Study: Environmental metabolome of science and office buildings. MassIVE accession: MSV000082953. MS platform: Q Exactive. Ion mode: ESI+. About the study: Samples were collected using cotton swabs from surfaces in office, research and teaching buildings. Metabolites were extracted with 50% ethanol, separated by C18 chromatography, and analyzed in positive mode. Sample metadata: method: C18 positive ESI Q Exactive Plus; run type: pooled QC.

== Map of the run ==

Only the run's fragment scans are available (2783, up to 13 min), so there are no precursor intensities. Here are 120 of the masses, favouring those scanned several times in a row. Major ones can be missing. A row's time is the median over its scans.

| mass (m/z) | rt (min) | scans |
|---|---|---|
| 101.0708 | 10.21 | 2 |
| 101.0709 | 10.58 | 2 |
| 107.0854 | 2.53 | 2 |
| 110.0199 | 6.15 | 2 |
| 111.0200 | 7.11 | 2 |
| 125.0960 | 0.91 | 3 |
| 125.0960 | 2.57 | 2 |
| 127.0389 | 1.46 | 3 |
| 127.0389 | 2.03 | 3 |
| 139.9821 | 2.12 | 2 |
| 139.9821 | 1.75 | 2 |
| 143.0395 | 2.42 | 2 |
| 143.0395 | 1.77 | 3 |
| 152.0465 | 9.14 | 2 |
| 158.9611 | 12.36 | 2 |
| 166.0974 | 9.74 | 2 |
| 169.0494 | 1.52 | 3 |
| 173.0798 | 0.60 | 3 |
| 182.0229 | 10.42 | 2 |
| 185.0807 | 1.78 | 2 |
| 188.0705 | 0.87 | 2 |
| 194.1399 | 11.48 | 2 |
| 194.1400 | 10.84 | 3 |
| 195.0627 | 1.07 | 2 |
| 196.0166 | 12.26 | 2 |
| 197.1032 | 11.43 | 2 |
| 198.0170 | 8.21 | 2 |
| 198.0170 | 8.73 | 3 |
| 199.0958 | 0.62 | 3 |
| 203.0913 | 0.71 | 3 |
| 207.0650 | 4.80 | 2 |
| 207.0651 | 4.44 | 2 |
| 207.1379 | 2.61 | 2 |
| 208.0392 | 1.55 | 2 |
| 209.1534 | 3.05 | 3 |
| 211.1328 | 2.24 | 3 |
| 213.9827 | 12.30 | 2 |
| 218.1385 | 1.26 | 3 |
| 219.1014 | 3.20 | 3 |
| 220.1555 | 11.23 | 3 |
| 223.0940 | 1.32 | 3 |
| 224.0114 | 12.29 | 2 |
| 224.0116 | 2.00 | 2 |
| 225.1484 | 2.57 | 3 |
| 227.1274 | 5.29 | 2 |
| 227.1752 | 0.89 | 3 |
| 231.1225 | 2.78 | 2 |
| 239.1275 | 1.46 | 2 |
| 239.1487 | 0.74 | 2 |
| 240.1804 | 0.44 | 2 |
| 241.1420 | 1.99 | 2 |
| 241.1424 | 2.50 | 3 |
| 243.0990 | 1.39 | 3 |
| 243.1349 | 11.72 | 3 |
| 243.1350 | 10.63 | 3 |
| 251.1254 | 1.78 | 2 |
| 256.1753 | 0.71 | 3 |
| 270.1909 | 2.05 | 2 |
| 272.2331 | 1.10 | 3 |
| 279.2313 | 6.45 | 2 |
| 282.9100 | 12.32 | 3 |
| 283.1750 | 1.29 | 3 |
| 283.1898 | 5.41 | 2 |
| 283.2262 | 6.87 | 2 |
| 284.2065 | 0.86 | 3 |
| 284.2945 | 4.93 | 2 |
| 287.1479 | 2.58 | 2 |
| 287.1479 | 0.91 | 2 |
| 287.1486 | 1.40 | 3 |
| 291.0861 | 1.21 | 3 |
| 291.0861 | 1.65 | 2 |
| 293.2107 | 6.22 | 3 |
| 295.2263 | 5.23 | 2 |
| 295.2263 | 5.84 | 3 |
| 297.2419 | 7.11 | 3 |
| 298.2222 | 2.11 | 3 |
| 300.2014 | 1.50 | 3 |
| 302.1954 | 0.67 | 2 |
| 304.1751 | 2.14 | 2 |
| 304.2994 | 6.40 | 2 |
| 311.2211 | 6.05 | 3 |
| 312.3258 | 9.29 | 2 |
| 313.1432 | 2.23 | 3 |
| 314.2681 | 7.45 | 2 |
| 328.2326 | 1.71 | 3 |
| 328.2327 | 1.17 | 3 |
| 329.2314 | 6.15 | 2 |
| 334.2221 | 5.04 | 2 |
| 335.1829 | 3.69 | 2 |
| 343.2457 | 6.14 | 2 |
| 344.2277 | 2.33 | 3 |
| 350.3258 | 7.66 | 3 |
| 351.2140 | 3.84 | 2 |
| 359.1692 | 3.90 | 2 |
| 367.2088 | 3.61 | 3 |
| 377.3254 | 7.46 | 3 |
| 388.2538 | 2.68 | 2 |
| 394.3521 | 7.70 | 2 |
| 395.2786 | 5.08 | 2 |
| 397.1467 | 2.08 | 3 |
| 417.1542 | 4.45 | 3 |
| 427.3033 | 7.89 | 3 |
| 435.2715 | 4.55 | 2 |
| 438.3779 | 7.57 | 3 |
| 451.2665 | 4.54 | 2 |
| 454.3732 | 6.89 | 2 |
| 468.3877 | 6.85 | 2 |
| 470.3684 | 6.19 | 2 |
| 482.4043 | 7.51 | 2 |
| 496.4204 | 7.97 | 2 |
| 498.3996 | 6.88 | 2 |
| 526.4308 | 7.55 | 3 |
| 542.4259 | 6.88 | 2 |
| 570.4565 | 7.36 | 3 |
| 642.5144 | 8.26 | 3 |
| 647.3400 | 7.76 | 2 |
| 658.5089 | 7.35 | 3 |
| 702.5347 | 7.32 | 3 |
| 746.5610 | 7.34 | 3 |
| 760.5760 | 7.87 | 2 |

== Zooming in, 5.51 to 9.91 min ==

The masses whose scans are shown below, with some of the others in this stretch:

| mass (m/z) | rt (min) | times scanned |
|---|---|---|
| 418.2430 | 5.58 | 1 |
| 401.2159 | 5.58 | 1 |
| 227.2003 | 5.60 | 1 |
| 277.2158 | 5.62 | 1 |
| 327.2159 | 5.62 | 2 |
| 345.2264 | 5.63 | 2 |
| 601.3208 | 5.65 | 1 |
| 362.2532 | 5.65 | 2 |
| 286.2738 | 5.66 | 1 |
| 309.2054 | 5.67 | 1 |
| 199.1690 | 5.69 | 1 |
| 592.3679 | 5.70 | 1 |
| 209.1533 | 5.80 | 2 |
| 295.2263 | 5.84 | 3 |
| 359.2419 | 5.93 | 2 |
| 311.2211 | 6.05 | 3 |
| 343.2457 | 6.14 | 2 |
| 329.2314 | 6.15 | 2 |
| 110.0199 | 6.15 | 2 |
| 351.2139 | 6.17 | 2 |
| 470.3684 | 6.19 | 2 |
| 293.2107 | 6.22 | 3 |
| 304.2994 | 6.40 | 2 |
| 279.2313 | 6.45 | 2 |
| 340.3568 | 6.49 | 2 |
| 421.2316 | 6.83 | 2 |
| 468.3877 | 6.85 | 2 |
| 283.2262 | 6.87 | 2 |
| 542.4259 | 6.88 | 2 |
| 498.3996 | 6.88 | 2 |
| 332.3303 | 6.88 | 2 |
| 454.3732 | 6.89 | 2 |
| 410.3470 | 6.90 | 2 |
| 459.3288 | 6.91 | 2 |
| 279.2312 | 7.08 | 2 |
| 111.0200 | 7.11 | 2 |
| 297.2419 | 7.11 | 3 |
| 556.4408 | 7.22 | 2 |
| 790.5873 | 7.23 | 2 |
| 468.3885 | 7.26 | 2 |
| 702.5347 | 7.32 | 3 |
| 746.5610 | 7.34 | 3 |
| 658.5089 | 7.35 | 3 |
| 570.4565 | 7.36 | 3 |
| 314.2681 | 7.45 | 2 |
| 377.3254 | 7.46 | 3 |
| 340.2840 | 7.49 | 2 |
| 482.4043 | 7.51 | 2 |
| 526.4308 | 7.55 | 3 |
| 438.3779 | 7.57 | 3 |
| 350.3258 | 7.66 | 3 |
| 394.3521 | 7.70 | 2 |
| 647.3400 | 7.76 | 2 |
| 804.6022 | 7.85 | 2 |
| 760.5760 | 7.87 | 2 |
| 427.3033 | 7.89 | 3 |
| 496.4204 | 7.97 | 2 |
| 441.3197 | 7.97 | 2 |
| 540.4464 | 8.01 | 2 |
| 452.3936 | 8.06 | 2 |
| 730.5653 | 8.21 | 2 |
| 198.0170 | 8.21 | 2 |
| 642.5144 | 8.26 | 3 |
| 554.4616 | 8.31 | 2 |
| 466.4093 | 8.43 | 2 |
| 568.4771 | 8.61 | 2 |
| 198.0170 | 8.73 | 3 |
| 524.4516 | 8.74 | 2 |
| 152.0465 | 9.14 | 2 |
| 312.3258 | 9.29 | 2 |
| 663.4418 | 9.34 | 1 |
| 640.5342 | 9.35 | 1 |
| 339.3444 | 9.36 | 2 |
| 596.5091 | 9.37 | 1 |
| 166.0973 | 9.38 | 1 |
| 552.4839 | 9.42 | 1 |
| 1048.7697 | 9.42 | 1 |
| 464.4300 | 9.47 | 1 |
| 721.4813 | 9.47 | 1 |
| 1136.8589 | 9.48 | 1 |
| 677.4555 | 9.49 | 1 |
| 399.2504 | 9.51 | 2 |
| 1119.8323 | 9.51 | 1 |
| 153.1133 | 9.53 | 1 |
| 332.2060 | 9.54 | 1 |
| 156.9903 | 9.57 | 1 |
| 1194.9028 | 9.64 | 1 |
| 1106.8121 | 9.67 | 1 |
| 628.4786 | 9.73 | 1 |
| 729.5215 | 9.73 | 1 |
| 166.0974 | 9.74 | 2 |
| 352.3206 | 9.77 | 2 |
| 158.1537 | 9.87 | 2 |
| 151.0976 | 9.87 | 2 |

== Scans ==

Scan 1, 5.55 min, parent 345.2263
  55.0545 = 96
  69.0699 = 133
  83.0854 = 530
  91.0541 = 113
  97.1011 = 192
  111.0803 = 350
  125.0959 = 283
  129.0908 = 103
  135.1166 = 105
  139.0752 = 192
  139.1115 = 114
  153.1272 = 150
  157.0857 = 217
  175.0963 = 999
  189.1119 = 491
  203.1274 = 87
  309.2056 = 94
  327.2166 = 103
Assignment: Ion C18H33O6+, likely [M+H]+ of C18H32O6; structure open.
Possible structures for C18H32O6 [M+H]+ (probability): O=C(O)CCCCCCCCCOC(=O)CCCCCCC(=O)O (in silico) (0.10); not listed (0.90)
Peak formulas, by exact mass: 55.0545 C4H7+; 69.0699 C5H9+; 83.0854 C6H11+; 91.0541 C7H7+; 97.1011 C7H13+; 111.0803 C7H11O+; 125.0959 C8H13O+; 129.0908 C7H13O2+; 135.1166 C10H15+; 139.0752 C8H11O2+; 139.1115 C9H15O+; 153.1272 C10H17O+; 157.0857 C8H13O3+; 175.0963 C8H15O4+; 189.1119 C9H17O4+; 203.1274 C10H19O4+; 309.2056 C18H29O4+ (loss of 2 H2O); 327.2166 C18H31O5+ (loss of H2O)

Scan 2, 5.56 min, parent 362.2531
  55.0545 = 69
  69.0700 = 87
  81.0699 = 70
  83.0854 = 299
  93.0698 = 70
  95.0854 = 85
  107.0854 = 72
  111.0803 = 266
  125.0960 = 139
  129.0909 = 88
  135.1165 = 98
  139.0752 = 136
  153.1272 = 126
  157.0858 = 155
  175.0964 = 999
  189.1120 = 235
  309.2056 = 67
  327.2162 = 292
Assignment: Ion C18H36NO6+, likely [M+NH4]+ of C18H32O6; structure open.
Peak formulas, by exact mass: 55.0545 C4H7+; 69.0700 C5H9+; 81.0699 C6H9+; 83.0854 C6H11+; 93.0698 C7H9+; 95.0854 C7H11+; 107.0854 C8H11+; 111.0803 C7H11O+; 125.0960 C8H13O+; 129.0909 C7H13O2+; 135.1165 C10H15+; 139.0752 C8H11O2+; 153.1272 C10H17O+; 157.0858 C8H13O3+; 175.0964 C8H15O4+; 189.1120 C9H17O4+; 309.2056 C18H29O4+ (loss of 2 H2O + NH3); 327.2162 C18H31O5+ (loss of H2O + NH3)

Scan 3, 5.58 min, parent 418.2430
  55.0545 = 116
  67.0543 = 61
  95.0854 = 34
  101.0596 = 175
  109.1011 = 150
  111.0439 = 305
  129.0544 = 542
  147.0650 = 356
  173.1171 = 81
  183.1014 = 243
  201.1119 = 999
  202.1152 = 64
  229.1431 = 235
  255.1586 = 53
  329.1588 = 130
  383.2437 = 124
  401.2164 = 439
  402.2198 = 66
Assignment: Ion formula C20H36NO8+; adduct and structure open.
Peak formulas, by exact mass: 55.0545 C4H7+; 67.0543 C5H7+; 101.0596 C5H9O2+; 109.1011 C8H13+; 111.0439 C6H7O2+; 129.0544 C6H9O3+; 147.0650 C6H11O4+; 173.1171 C9H17O3+; 183.1014 C10H15O3+; 201.1119 C10H17O4+; 229.1431 C12H21O4+; 255.1586 C14H23O4+; 329.1588 C16H25O7+ (loss of C4H11NO); 401.2164 C20H33O8+ (loss of NH3)

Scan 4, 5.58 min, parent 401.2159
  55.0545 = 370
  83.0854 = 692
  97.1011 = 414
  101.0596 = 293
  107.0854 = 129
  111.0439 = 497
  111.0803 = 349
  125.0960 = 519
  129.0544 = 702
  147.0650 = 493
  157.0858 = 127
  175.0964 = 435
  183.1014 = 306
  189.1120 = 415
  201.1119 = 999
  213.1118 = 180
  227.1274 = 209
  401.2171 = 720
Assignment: Ion formula C20H33O8+; adduct and structure open.
Peak formulas, by exact mass: 55.0545 C4H7+; 83.0854 C6H11+; 97.1011 C7H13+; 101.0596 C5H9O2+; 107.0854 C8H11+; 111.0439 C6H7O2+; 111.0803 C7H11O+; 125.0960 C8H13O+; 129.0544 C6H9O3+; 147.0650 C6H11O4+; 157.0858 C8H13O3+; 175.0964 C8H15O4+; 183.1014 C10H15O3+; 189.1120 C9H17O4+; 201.1119 C10H17O4+; 213.1118 C11H17O4+; 227.1274 C12H19O4+; 401.2171 precursor

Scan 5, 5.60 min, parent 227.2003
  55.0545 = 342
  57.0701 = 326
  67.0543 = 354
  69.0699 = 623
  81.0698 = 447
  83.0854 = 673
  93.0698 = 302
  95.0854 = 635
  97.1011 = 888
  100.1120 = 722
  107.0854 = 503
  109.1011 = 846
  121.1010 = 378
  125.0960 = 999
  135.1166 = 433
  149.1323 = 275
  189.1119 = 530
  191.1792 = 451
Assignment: Ion formula C14H27O2+; adduct and structure open. Class: Fatty Acyls.
Peak formulas, by exact mass: 55.0545 C4H7+; 57.0701 C4H9+; 67.0543 C5H7+; 69.0699 C5H9+; 81.0698 C6H9+; 83.0854 C6H11+; 93.0698 C7H9+; 95.0854 C7H11+; 97.1011 C7H13+; 107.0854 C8H11+; 109.1011 C8H13+; 121.1010 C9H13+; 125.0960 C8H13O+; 149.1323 C11H17+; 191.1792 C14H23+ (loss of 2 H2O)

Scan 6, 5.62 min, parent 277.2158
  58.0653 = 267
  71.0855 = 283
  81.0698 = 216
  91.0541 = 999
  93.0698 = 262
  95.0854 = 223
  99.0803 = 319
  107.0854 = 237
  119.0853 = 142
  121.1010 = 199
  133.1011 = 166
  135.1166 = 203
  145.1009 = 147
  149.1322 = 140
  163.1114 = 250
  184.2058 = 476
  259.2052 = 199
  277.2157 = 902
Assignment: Ion formula C18H29O2+; adduct and structure open.
Peak formulas, by exact mass: 71.0855 C5H11+; 81.0698 C6H9+; 91.0541 C7H7+; 93.0698 C7H9+; 95.0854 C7H11+; 99.0803 C6H11O+; 107.0854 C8H11+; 119.0853 C9H11+; 121.1010 C9H13+; 133.1011 C10H13+; 135.1166 C10H15+; 145.1009 C11H13+; 149.1322 C11H17+; 163.1114 C11H15O+; 259.2052 C18H27O+ (loss of H2O); 277.2157 precursor

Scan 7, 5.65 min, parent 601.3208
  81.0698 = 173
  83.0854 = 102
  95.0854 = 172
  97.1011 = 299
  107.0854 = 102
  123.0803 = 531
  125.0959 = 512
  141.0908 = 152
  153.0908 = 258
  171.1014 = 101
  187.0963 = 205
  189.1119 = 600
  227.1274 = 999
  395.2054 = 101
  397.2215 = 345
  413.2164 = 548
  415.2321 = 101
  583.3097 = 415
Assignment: Ion C30H49O12+, likely [M+H]+ of C30H48O12; structure open.
Peak formulas, by exact mass: 81.0698 C6H9+; 83.0854 C6H11+; 95.0854 C7H11+; 97.1011 C7H13+; 107.0854 C8H11+; 123.0803 C8H11O+; 125.0959 C8H13O+; 141.0908 C8H13O2+; 153.0908 C9H13O2+; 171.1014 C9H15O3+; 187.0963 C9H15O4+; 189.1119 C9H17O4+; 227.1274 C12H19O4+; 395.2054 C21H31O7+; 397.2215 C21H33O7+; 413.2164 C21H33O8+; 415.2321 C21H35O8+; 583.3097 C30H47O11+ (loss of H2O)

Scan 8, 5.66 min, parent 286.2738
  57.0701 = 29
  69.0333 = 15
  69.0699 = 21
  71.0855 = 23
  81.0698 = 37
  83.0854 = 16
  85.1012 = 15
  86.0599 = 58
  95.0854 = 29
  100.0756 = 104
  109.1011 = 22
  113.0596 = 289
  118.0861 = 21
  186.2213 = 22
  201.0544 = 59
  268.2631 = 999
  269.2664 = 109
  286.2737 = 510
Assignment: Ion C17H36NO2+, likely [M+H]+ of C17H35NO2; structure open.
Peak formulas, by exact mass: 86.0599 C4H8NO+; 100.0756 C5H10NO+; 113.0596 C6H9O2+; 268.2631 C17H34NO+ (loss of H2O); 286.2737 precursor

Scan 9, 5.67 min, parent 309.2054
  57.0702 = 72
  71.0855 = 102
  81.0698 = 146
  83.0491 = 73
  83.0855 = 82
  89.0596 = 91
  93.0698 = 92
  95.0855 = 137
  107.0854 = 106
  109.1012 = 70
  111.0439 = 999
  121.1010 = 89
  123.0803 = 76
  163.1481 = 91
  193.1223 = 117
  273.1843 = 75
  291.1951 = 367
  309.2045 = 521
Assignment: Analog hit: FA 18:3;O2 | [M+H-H2O]+ | delta +15.9949 | +O. That gives C18H29O4+. The formula is firmer than the structure.
Peak formulas, by exact mass: 71.0855 C5H11+; 81.0698 C6H9+; 83.0491 C5H7O+; 83.0855 C6H11+; 93.0698 C7H9+; 95.0855 C7H11+; 107.0854 C8H11+; 109.1012 C8H13+; 111.0439 C6H7O2+; 121.1010 C9H13+; 123.0803 C8H11O+; 193.1223 C12H17O2+; 291.1951 C18H27O3+ (loss of H2O); 309.2045 precursor

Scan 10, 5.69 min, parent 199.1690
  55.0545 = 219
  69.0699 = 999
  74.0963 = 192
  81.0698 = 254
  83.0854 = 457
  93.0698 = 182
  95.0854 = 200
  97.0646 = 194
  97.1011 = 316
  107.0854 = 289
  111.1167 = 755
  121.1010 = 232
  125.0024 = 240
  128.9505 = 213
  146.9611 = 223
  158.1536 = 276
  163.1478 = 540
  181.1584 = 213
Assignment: Ion formula C12H23O2+; adduct and structure open. Possibly formed in the source.
Peak formulas, by exact mass: 55.0545 C4H7+; 69.0699 C5H9+; 81.0698 C6H9+; 83.0854 C6H11+; 93.0698 C7H9+; 95.0854 C7H11+; 97.0646 C6H9O+; 97.1011 C7H13+; 107.0854 C8H11+; 111.1167 C8H15+ (loss of C4H8O2); 121.1010 C9H13+; 163.1478 C12H19+ (loss of 2 H2O); 181.1584 C12H21O+ (loss of H2O)

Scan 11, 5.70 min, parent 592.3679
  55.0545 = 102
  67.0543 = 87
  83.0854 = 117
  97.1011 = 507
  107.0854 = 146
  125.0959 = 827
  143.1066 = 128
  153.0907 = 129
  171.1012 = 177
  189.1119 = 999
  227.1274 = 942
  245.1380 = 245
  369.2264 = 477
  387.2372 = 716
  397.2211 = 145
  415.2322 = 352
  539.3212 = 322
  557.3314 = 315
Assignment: Ion C29H54NO11+, likely [M+NH4]+ of C29H50O11; structure open.
Peak formulas, by exact mass: 55.0545 C4H7+; 67.0543 C5H7+; 83.0854 C6H11+; 97.1011 C7H13+; 107.0854 C8H11+; 125.0959 C8H13O+; 143.1066 C8H15O2+; 153.0907 C9H13O2+; 171.1012 C9H15O3+; 189.1119 C9H17O4+; 227.1274 C12H19O4+; 245.1380 C12H21O5+; 369.2264 C20H33O6+; 387.2372 C20H35O7+; 415.2322 C21H35O8+; 539.3212 C29H47O9+ (loss of 2 H2O + NH3); 557.3314 C29H49O10+ (loss of H2O + NH3)

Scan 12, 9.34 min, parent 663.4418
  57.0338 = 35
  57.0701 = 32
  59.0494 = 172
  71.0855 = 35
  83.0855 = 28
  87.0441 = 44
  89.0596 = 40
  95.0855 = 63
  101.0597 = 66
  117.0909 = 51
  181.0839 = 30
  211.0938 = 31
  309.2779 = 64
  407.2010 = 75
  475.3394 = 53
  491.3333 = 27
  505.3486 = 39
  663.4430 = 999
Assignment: Best ion formula, uncertain: C36H64NaO9+.
Peak formulas, by exact mass: 57.0338 C3H5O+; 57.0701 C4H9+; 59.0494 C3H7O+; 71.0855 C5H11+; 83.0855 C6H11+; 87.0441 C4H7O2+; 95.0855 C7H11+; 101.0597 C5H9O2+; 117.0909 C6H13O2+; 181.0839 C8H14NaO3+; 211.0938 C9H16NaO4+; 309.2779 C20H37O2+; 475.3394 C27H48NaO5+; 491.3333 C27H48NaO6+; 505.3486 C28H50NaO6+; 663.4430 precursor

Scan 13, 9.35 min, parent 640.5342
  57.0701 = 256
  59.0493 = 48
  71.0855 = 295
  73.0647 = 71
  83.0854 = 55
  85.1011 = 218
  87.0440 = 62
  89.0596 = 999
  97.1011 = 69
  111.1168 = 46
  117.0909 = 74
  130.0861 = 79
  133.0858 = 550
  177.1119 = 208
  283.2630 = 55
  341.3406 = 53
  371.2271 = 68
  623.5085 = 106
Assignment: Tentatively CCCCCCCCCCCCCCCCCCOCCOCCOCCOCCOCCOCCOCCOCCO or a related isomer (C34H70O9, [M+NH4]+). Class: Organooxygen compounds.
Peak formulas, by exact mass: 57.0701 C4H9+; 59.0493 C3H7O+; 71.0855 C5H11+; 73.0647 C4H9O+; 83.0854 C6H11+; 85.1011 C6H13+; 87.0440 C4H7O2+; 97.1011 C7H13+; 111.1168 C8H15+; 117.0909 C6H13O2+; 283.2630 C18H35O2+; 341.3406 C22H45O2+; 371.2271 C16H35O9+; 623.5085 C34H71O9+ (loss of NH3)

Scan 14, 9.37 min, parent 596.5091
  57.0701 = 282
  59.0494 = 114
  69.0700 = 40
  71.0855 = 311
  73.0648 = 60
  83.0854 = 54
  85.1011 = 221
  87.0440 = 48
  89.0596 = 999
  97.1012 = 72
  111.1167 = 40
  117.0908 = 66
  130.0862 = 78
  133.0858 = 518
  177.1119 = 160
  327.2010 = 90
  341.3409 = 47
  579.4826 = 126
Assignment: Tentatively CCCCCCCCCCCCCCCCCCOCCOCCOCCOCCOCCOCCOCCO or a related isomer (C32H66O8, [M+NH4]+). Class: Organooxygen compounds.
Peak formulas, by exact mass: 57.0701 C4H9+; 59.0494 C3H7O+; 69.0700 C5H9+; 71.0855 C5H11+; 73.0648 C4H9O+; 83.0854 C6H11+; 85.1011 C6H13+; 87.0440 C4H7O2+; 97.1012 C7H13+; 117.0908 C6H13O2+; 327.2010 C14H31O8+; 579.4826 C32H67O8+ (loss of NH3)

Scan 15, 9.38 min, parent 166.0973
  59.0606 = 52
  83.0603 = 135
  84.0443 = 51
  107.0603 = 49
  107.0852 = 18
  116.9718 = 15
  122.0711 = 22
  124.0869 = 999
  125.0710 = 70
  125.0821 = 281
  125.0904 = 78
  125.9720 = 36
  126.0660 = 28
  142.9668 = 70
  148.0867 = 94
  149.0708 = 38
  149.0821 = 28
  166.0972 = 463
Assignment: Ion C8H12N3O+, likely [M+H]+ of C8H11N3O; structure open.
Possible structures for C8H11N3O [M+H]+ (probability): N-(2,5-dimethylpyrimidin-4-yl)acetamide, CC(=O)Nc1nc(C)ncc1C (in silico) (0.09); CC(=O)Nc1cnc(C)nc1C (in silico) (0.04); CC(=O)Nc1nc(C)cnc1C (in silico) (0.04); not listed (0.83)
Peak formulas, by exact mass: 59.0606 C2H7N2+; 83.0603 C4H7N2+ (loss of C4H5NO); 84.0443 C4H6NO+ (loss of C4H6N2); 107.0603 C6H7N2+ (loss of C2H5NO); 124.0869 C6H10N3+ (loss of C2H2O); 125.0710 C6H9N2O+ (loss of C2H3N); 148.0867 C8H10N3+ (loss of H2O); 166.0972 precursor

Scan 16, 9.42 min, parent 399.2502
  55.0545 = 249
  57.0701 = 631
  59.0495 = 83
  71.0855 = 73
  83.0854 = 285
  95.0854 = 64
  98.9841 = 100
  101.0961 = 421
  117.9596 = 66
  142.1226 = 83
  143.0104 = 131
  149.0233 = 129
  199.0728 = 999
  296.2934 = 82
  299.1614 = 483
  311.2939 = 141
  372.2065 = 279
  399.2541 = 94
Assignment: Likely Tri(butoxyethyl)phosphate, CCCCOCCOP(=O)(OCCOCCCC)OCCOCCCC (C18H39O7P, [M+H]+). Class: Organic phosphoric acids and derivatives.
Possible structures for C18H39O7P [M+H]+ (probability): Tri(butoxyethyl)phosphate, CCCCOCCOP(=O)(OCCOCCCC)OCCOCCCC (0.77); not listed (0.23)
Peak formulas, by exact mass: 55.0545 C4H7+; 57.0701 C4H9+; 59.0495 C3H7O+; 71.0855 C5H11+; 83.0854 C6H11+; 95.0854 C7H11+; 98.9841 H4O4P+; 101.0961 C6H13O+; 143.0104 C2H8O5P+; 199.0728 C6H16O5P+; 299.1614 C12H28O6P+; 399.2541 precursor

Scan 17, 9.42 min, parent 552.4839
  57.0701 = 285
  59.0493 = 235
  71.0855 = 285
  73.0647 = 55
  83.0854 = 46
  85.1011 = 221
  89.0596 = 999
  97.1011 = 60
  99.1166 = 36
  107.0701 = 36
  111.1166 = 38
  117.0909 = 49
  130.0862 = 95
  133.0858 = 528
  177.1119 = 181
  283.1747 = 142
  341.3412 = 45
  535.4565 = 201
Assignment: Tentatively CCCCCCCCCCCCCCCCCCOCCOCCOCCOCCOCCOCCO or a related isomer (C30H62O7, [M+NH4]+). Class: Organooxygen compounds.
Peak formulas, by exact mass: 57.0701 C4H9+; 59.0493 C3H7O+; 71.0855 C5H11+; 73.0647 C4H9O+; 83.0854 C6H11+; 85.1011 C6H13+; 97.1011 C7H13+; 117.0909 C6H13O2+; 283.1747 C12H27O7+; 535.4565 C30H63O7+ (loss of NH3)

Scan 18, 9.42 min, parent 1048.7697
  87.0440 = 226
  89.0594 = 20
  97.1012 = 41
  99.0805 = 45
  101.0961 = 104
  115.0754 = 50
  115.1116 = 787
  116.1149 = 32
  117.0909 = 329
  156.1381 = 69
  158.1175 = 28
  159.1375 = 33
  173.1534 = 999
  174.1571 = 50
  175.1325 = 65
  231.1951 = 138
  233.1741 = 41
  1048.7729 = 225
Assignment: Low-mass fragments fit 173.1534 C10H21O2+, 156.1381 C9H18NO+, 117.0909 C6H13O2+, 115.1116 C7H15O+, 101.0961 C6H13O+, 87.0440 C4H7O2+. No confident formula. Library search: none.

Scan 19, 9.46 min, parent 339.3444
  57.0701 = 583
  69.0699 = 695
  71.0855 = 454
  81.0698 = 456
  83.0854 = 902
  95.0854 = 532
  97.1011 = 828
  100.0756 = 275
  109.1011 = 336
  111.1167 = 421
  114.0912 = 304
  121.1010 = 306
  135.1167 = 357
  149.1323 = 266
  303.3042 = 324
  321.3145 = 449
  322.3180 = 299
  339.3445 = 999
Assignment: Tentatively the lipid FA 22:1 amide (C22H43NO, [M+H]+). The selected precursor is its M+1 isotope peak.

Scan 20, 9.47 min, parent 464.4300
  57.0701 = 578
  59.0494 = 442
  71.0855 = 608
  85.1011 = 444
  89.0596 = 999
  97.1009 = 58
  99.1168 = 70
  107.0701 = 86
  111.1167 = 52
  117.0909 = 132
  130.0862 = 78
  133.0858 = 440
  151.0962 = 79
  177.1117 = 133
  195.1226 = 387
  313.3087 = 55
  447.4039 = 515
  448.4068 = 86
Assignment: Tentatively 2-[2-[2-(2-octadecoxyethoxy)ethoxy]ethoxy]ethanol, CCCCCCCCCCCCCCCCCCOCCOCCOCCOCCO or a related isomer (C26H54O5, [M+NH4]+). Class: Organooxygen compounds.
Possible structures for C26H54O5 [M+NH4]+ (probability): 2-[2-[2-(2-octadecoxyethoxy)ethoxy]ethoxy]ethanol, CCCCCCCCCCCCCCCCCCOCCOCCOCCOCCO (0.42); not listed (0.58)
Peak formulas, by exact mass: 57.0701 C4H9+; 59.0494 C3H7O+; 71.0855 C5H11+; 85.1011 C6H13+; 97.1009 C7H13+; 99.1168 C7H15+; 107.0701 C4H11O3+; 111.1167 C8H15+; 117.0909 C6H13O2+; 151.0962 C6H15O4+; 195.1226 C8H19O5+; 447.4039 C26H55O5+ (loss of NH3)

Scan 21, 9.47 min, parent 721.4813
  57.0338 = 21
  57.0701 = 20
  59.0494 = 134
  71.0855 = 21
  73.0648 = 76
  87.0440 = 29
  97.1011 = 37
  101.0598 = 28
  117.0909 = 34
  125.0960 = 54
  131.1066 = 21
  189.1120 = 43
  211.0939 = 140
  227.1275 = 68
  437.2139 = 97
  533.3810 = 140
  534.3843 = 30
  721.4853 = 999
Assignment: Best ion formula, uncertain: C39H70NaO10+.
Peak formulas, by exact mass: 57.0338 C3H5O+; 57.0701 C4H9+; 59.0494 C3H7O+; 71.0855 C5H11+; 73.0648 C4H9O+; 87.0440 C4H7O2+; 97.1011 C7H13+; 101.0598 C5H9O2+; 117.0909 C6H13O2+; 125.0960 C8H13O+; 131.1066 C7H15O2+; 189.1120 C9H17O4+; 211.0939 C9H16NaO4+; 227.1275 C12H19O4+; 437.2139 C21H34NaO8+; 721.4853 precursor

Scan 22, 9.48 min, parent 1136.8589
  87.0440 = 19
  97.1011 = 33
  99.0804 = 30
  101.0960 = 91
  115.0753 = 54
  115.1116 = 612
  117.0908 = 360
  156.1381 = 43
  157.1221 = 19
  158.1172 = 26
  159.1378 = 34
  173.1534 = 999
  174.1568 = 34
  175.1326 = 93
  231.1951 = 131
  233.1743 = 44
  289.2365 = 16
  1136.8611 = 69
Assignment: Low-mass fragments fit 173.1534 C10H21O2+, 117.0908 C6H13O2+, 115.1116 C7H15O+, 115.0753 C6H11O2+, 101.0960 C6H13O+. No confident formula. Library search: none.

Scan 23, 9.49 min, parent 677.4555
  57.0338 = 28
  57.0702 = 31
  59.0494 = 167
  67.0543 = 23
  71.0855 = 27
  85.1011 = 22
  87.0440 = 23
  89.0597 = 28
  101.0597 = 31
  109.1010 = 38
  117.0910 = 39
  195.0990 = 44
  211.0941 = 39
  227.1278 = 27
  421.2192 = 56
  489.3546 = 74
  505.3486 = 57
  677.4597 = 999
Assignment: Best ion formula, uncertain: C37H66NaO9+.
Peak formulas, by exact mass: 57.0338 C3H5O+; 57.0702 C4H9+; 59.0494 C3H7O+; 67.0543 C5H7+; 71.0855 C5H11+; 85.1011 C6H13+; 87.0440 C4H7O2+; 101.0597 C5H9O2+; 109.1010 C8H13+; 117.0910 C6H13O2+; 195.0990 C9H16NaO3+; 211.0941 C9H16NaO4+; 227.1278 C12H19O4+; 421.2192 C21H34NaO7+; 489.3546 C28H50NaO5+; 505.3486 C28H50NaO6+; 677.4597 precursor

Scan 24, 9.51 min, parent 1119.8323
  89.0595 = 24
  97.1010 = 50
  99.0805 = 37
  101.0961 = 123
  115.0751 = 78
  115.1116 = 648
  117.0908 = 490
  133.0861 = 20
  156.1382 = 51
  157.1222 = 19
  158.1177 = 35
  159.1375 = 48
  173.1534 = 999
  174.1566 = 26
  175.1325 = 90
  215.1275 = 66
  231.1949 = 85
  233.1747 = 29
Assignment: Low-mass fragments fit 173.1534 C10H21O2+, 156.1382 C9H18NO+, 117.0908 C6H13O2+, 115.1116 C7H15O+, 115.0751 C6H11O2+, 101.0961 C6H13O+, 97.1010 C7H13+. No confident formula. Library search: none.

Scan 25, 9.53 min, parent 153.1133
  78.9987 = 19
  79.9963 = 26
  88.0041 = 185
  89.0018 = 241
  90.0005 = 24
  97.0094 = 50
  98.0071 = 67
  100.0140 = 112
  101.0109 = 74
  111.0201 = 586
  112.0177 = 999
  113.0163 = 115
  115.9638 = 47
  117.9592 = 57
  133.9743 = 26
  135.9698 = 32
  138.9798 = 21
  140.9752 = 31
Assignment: Ion formula C7H13N4+; adduct and structure open. A better scan would help confirm this. Much of the strong signal is not assigned to this ion.

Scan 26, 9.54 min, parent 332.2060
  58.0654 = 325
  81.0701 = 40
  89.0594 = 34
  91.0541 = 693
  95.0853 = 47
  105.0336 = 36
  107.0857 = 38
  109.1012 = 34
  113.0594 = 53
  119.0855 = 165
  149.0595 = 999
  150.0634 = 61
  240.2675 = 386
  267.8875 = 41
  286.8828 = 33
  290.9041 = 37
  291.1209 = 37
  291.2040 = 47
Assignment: Best ion formula, uncertain: C16H30NO6+. The call may need more than this one scan.
Peak formulas, by exact mass: 58.0654 C3H8N+; 81.0701 C6H9+; 91.0541 C7H7+; 95.0853 C7H11+; 113.0594 C6H9O2+; 119.0855 C9H11+; 149.0595 C9H9O2+

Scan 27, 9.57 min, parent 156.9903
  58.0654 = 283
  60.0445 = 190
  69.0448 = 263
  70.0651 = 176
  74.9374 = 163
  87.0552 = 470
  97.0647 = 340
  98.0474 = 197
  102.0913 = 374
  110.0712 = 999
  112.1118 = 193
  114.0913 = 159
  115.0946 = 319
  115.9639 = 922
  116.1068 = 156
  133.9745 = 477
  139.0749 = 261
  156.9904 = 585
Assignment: No confident formula. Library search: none.

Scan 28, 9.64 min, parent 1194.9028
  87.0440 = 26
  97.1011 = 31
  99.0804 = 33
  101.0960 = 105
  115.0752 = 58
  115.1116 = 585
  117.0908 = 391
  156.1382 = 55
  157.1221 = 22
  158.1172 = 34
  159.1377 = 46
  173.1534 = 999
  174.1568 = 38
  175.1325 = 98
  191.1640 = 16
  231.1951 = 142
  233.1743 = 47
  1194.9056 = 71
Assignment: Low-mass fragments fit 173.1534 C10H21O2+, 156.1382 C9H18NO+, 117.0908 C6H13O2+, 115.1116 C7H15O+, 115.0752 C6H11O2+, 101.0960 C6H13O+. No confident formula. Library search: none.

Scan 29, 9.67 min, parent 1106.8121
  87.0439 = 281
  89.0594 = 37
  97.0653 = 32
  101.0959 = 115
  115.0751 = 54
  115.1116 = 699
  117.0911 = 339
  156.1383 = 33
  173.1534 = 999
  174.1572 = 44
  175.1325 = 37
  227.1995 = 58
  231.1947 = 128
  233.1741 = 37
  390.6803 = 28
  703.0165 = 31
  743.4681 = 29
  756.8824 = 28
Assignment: Low-mass fragments fit 173.1534 C10H21O2+, 117.0911 C6H13O2+, 115.1116 C7H15O+, 115.0751 C6H11O2+, 101.0959 C6H13O+, 87.0439 C4H7O2+. No confident formula. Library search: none.

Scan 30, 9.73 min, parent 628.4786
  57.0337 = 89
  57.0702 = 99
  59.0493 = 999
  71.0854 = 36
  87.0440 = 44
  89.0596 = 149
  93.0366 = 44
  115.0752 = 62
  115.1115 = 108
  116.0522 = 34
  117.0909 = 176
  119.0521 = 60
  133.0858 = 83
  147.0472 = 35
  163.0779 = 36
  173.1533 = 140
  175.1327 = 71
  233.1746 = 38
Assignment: Best ion formula, uncertain: C35H66NO8+. A better scan would help confirm this.
Peak formulas, by exact mass: 57.0337 C3H5O+; 57.0702 C4H9+; 59.0493 C3H7O+; 87.0440 C4H7O2+; 115.0752 C6H11O2+; 115.1115 C7H15O+; 117.0909 C6H13O2+; 173.1533 C10H21O2+; 175.1327 C9H19O3+

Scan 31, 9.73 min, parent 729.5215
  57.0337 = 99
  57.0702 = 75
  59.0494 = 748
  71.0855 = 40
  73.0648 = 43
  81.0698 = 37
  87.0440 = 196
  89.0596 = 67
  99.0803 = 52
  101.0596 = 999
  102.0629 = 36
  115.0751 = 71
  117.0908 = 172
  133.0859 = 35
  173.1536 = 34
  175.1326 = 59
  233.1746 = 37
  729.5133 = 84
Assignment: Low-mass fragments fit 117.0908 C6H13O2+, 115.0751 C6H11O2+, 101.0596 C5H9O2+, 99.0803 C6H11O+, 89.0596 C4H9O2+, 87.0440 C4H7O2+, 59.0494 C3H7O+, 57.0702 C4H9+, 57.0337 C3H5O+. Ranked ion formulas (unconfirmed): C44H74O6P+ 0.47. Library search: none.

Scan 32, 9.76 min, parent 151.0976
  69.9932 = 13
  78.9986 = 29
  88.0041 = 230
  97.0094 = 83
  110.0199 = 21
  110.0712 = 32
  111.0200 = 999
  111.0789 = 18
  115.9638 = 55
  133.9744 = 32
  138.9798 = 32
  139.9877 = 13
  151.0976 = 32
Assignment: Ion formula C7H11N4+; adduct and structure open. A better scan would help confirm this. Much of the strong signal is not assigned to this ion.

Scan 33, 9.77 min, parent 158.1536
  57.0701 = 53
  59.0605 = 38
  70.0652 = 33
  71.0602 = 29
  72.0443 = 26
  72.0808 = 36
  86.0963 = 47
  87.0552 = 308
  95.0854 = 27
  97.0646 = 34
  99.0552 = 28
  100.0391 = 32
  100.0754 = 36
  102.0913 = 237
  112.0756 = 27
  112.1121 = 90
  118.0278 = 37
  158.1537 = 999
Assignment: Ion C9H20NO+, likely [M+H]+ of C9H19NO; structure open.
Peak formulas, by exact mass: 57.0701 C4H9+; 70.0652 C4H8N+ (loss of C5H12O); 72.0443 C3H6NO+ (loss of C6H14); 72.0808 C4H10N+ (loss of C5H10O); 86.0963 C5H12N+ (loss of C4H8O); 95.0854 C7H11+; 100.0754 C5H10NO+ (loss of C4H10); 102.0913 C5H12NO+ (loss of C4H8); 112.1121 C7H14N+ (loss of C2H6O); 158.1537 precursor

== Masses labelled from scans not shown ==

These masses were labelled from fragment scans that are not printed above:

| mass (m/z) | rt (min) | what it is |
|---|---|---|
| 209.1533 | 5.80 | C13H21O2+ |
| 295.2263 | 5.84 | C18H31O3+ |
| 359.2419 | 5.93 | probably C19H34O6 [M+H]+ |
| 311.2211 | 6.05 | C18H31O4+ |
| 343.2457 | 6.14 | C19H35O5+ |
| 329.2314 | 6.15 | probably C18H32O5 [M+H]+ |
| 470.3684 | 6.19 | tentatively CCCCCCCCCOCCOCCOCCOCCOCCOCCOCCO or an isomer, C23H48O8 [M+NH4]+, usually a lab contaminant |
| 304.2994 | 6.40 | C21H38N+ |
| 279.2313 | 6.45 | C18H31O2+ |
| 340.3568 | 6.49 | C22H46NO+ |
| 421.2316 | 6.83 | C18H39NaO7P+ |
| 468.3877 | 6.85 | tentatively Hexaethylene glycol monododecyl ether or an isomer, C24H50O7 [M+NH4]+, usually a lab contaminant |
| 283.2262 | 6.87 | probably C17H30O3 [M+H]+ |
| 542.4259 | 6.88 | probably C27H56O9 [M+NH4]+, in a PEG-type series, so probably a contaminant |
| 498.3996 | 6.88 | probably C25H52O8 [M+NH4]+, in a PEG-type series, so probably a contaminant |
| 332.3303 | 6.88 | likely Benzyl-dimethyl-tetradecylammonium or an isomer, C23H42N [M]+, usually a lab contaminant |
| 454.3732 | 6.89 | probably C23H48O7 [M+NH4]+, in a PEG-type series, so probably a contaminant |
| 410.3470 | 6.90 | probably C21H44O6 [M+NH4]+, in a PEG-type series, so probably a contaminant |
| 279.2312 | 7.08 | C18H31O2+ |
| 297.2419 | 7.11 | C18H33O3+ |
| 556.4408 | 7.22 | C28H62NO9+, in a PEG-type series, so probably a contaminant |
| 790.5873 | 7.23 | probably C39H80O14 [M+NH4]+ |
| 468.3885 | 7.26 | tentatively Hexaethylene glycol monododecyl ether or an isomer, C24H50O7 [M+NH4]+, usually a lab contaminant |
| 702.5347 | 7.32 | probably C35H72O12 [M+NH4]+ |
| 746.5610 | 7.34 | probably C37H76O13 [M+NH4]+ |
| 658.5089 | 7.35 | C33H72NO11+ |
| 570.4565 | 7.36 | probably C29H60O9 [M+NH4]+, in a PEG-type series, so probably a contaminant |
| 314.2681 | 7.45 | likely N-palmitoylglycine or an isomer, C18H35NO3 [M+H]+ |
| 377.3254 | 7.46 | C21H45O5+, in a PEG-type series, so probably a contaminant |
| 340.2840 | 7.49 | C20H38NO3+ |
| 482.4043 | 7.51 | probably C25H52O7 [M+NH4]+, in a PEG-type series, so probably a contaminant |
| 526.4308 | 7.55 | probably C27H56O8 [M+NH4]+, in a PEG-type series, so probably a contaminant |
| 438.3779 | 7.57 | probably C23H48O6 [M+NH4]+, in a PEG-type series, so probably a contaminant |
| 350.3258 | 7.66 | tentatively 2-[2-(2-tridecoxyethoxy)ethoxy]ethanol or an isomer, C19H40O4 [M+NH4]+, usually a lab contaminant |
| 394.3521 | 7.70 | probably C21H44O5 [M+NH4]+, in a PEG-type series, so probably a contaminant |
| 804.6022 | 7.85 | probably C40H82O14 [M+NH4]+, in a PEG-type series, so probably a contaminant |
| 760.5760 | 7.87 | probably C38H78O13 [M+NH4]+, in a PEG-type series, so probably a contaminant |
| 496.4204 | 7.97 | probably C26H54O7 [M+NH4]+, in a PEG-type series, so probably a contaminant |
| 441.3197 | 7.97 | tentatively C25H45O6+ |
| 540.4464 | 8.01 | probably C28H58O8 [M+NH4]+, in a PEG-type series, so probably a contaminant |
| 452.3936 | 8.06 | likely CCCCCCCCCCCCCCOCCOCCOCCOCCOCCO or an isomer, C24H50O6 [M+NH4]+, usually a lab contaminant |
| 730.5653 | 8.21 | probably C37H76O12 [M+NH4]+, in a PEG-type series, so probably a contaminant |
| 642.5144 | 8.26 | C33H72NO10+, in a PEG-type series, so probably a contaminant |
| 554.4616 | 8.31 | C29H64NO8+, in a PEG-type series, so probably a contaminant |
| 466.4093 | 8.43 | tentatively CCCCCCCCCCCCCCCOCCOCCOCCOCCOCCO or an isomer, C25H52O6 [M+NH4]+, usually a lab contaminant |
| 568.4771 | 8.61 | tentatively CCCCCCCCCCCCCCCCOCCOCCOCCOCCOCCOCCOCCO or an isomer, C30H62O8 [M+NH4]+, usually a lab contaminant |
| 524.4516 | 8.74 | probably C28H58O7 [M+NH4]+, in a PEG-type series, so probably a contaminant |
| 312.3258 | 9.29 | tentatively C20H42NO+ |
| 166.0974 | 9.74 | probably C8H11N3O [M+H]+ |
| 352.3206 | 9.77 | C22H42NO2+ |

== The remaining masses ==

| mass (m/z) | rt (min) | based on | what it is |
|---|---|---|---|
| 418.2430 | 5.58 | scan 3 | C20H36NO8+ |
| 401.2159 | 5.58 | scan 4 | C20H33O8+ |
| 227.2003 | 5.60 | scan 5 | C14H27O2+ |
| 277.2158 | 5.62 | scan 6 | C18H29O2+ |
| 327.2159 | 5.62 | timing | probably [M+H-H2O]+ of the molecule that gives 345.2264 (C18H32O6) |
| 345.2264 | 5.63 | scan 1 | probably C18H32O6 [M+H]+ |
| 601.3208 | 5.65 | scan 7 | probably C30H48O12 [M+H]+ |
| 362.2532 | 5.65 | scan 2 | probably C18H32O6 [M+NH4]+ |
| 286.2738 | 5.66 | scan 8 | probably C17H35NO2 [M+H]+ |
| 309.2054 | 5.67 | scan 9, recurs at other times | C18H29O4+ (perhaps background, or a peak's tail) |
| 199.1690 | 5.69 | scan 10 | C12H23O2+ |
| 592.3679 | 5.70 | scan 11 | probably C29H50O11 [M+NH4]+ |
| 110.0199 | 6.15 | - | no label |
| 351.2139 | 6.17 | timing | probably [M+Na]+ of the molecule that gives 329.2314 (C18H32O5) |
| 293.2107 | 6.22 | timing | probably [M+H-2H2O]+ of the molecule that gives 329.2314 (C18H32O5) |
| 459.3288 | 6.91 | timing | probably [M+Na]+ of the molecule that gives 454.3732 (C23H48O7), in a PEG-type series, so probably a contaminant |
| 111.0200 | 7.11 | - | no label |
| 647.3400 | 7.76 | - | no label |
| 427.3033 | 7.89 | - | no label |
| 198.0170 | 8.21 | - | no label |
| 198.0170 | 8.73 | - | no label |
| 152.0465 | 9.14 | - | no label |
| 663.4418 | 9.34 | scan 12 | tentatively C36H64NaO9+ |
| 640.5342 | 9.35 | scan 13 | tentatively CCCCCCCCCCCCCCCCCCOCCOCCOCCOCCOCCOCCOCCOCCO or an isomer, C34H70O9 [M+NH4]+, usually a lab contaminant |
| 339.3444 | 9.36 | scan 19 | perhaps an isotope peak of C22H44NO+ |
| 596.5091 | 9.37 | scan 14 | tentatively CCCCCCCCCCCCCCCCCCOCCOCCOCCOCCOCCOCCOCCO or an isomer, C32H66O8 [M+NH4]+, usually a lab contaminant |
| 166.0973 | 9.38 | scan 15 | probably C8H11N3O [M+H]+ |
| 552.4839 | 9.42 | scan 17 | tentatively CCCCCCCCCCCCCCCCCCOCCOCCOCCOCCOCCOCCO or an isomer, C30H62O7 [M+NH4]+, usually a lab contaminant |
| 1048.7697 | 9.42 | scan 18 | no label |
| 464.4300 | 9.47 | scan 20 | tentatively 2-[2-[2-(2-octadecoxyethoxy)ethoxy]ethoxy]ethanol or an isomer, C26H54O5 [M+NH4]+, usually a lab contaminant |
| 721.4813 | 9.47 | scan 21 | tentatively C39H70NaO10+ |
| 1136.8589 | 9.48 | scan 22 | no label |
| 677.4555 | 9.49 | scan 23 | tentatively C37H66NaO9+ |
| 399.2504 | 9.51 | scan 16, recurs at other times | likely Tri(butoxyethyl)phosphate, C18H39O7P [M+H]+, usually a lab contaminant (perhaps background, or a peak's tail) |
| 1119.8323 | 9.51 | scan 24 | no label |
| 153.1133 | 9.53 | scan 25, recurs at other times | probably C7H13N4+ (the spectrum may be mixed) (perhaps background, or a peak's tail) |
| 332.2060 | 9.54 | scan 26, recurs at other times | tentatively C16H30NO6+ (perhaps background, or a peak's tail) |
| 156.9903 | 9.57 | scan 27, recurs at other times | no label (perhaps background, or a peak's tail) |
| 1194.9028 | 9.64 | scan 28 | no label |
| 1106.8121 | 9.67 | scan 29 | no label |
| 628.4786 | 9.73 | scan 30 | tentatively C35H66NO8+ |
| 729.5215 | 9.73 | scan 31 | no label |
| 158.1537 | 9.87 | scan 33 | probably C9H19NO [M+H]+ |
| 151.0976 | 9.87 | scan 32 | probably C7H11N4+ (the spectrum may be mixed) |

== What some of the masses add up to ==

- At 5.63 min, 2 masses probably come from one molecule, C18H32O6: 345.2264 [M+H]+ and 327.2159 [M+H-H2O]+.
- At 6.15 min, 3 masses probably come from one molecule, C18H32O5: 329.2314 [M+H]+, 351.2139 [M+Na]+ and 293.2107 [M+H-2H2O]+.
- At 6.89 min, 2 masses probably come from one molecule, C23H48O7, in a PEG-type series, so probably a contaminant: 454.3732 [M+NH4]+ and 459.3288 [M+Na]+.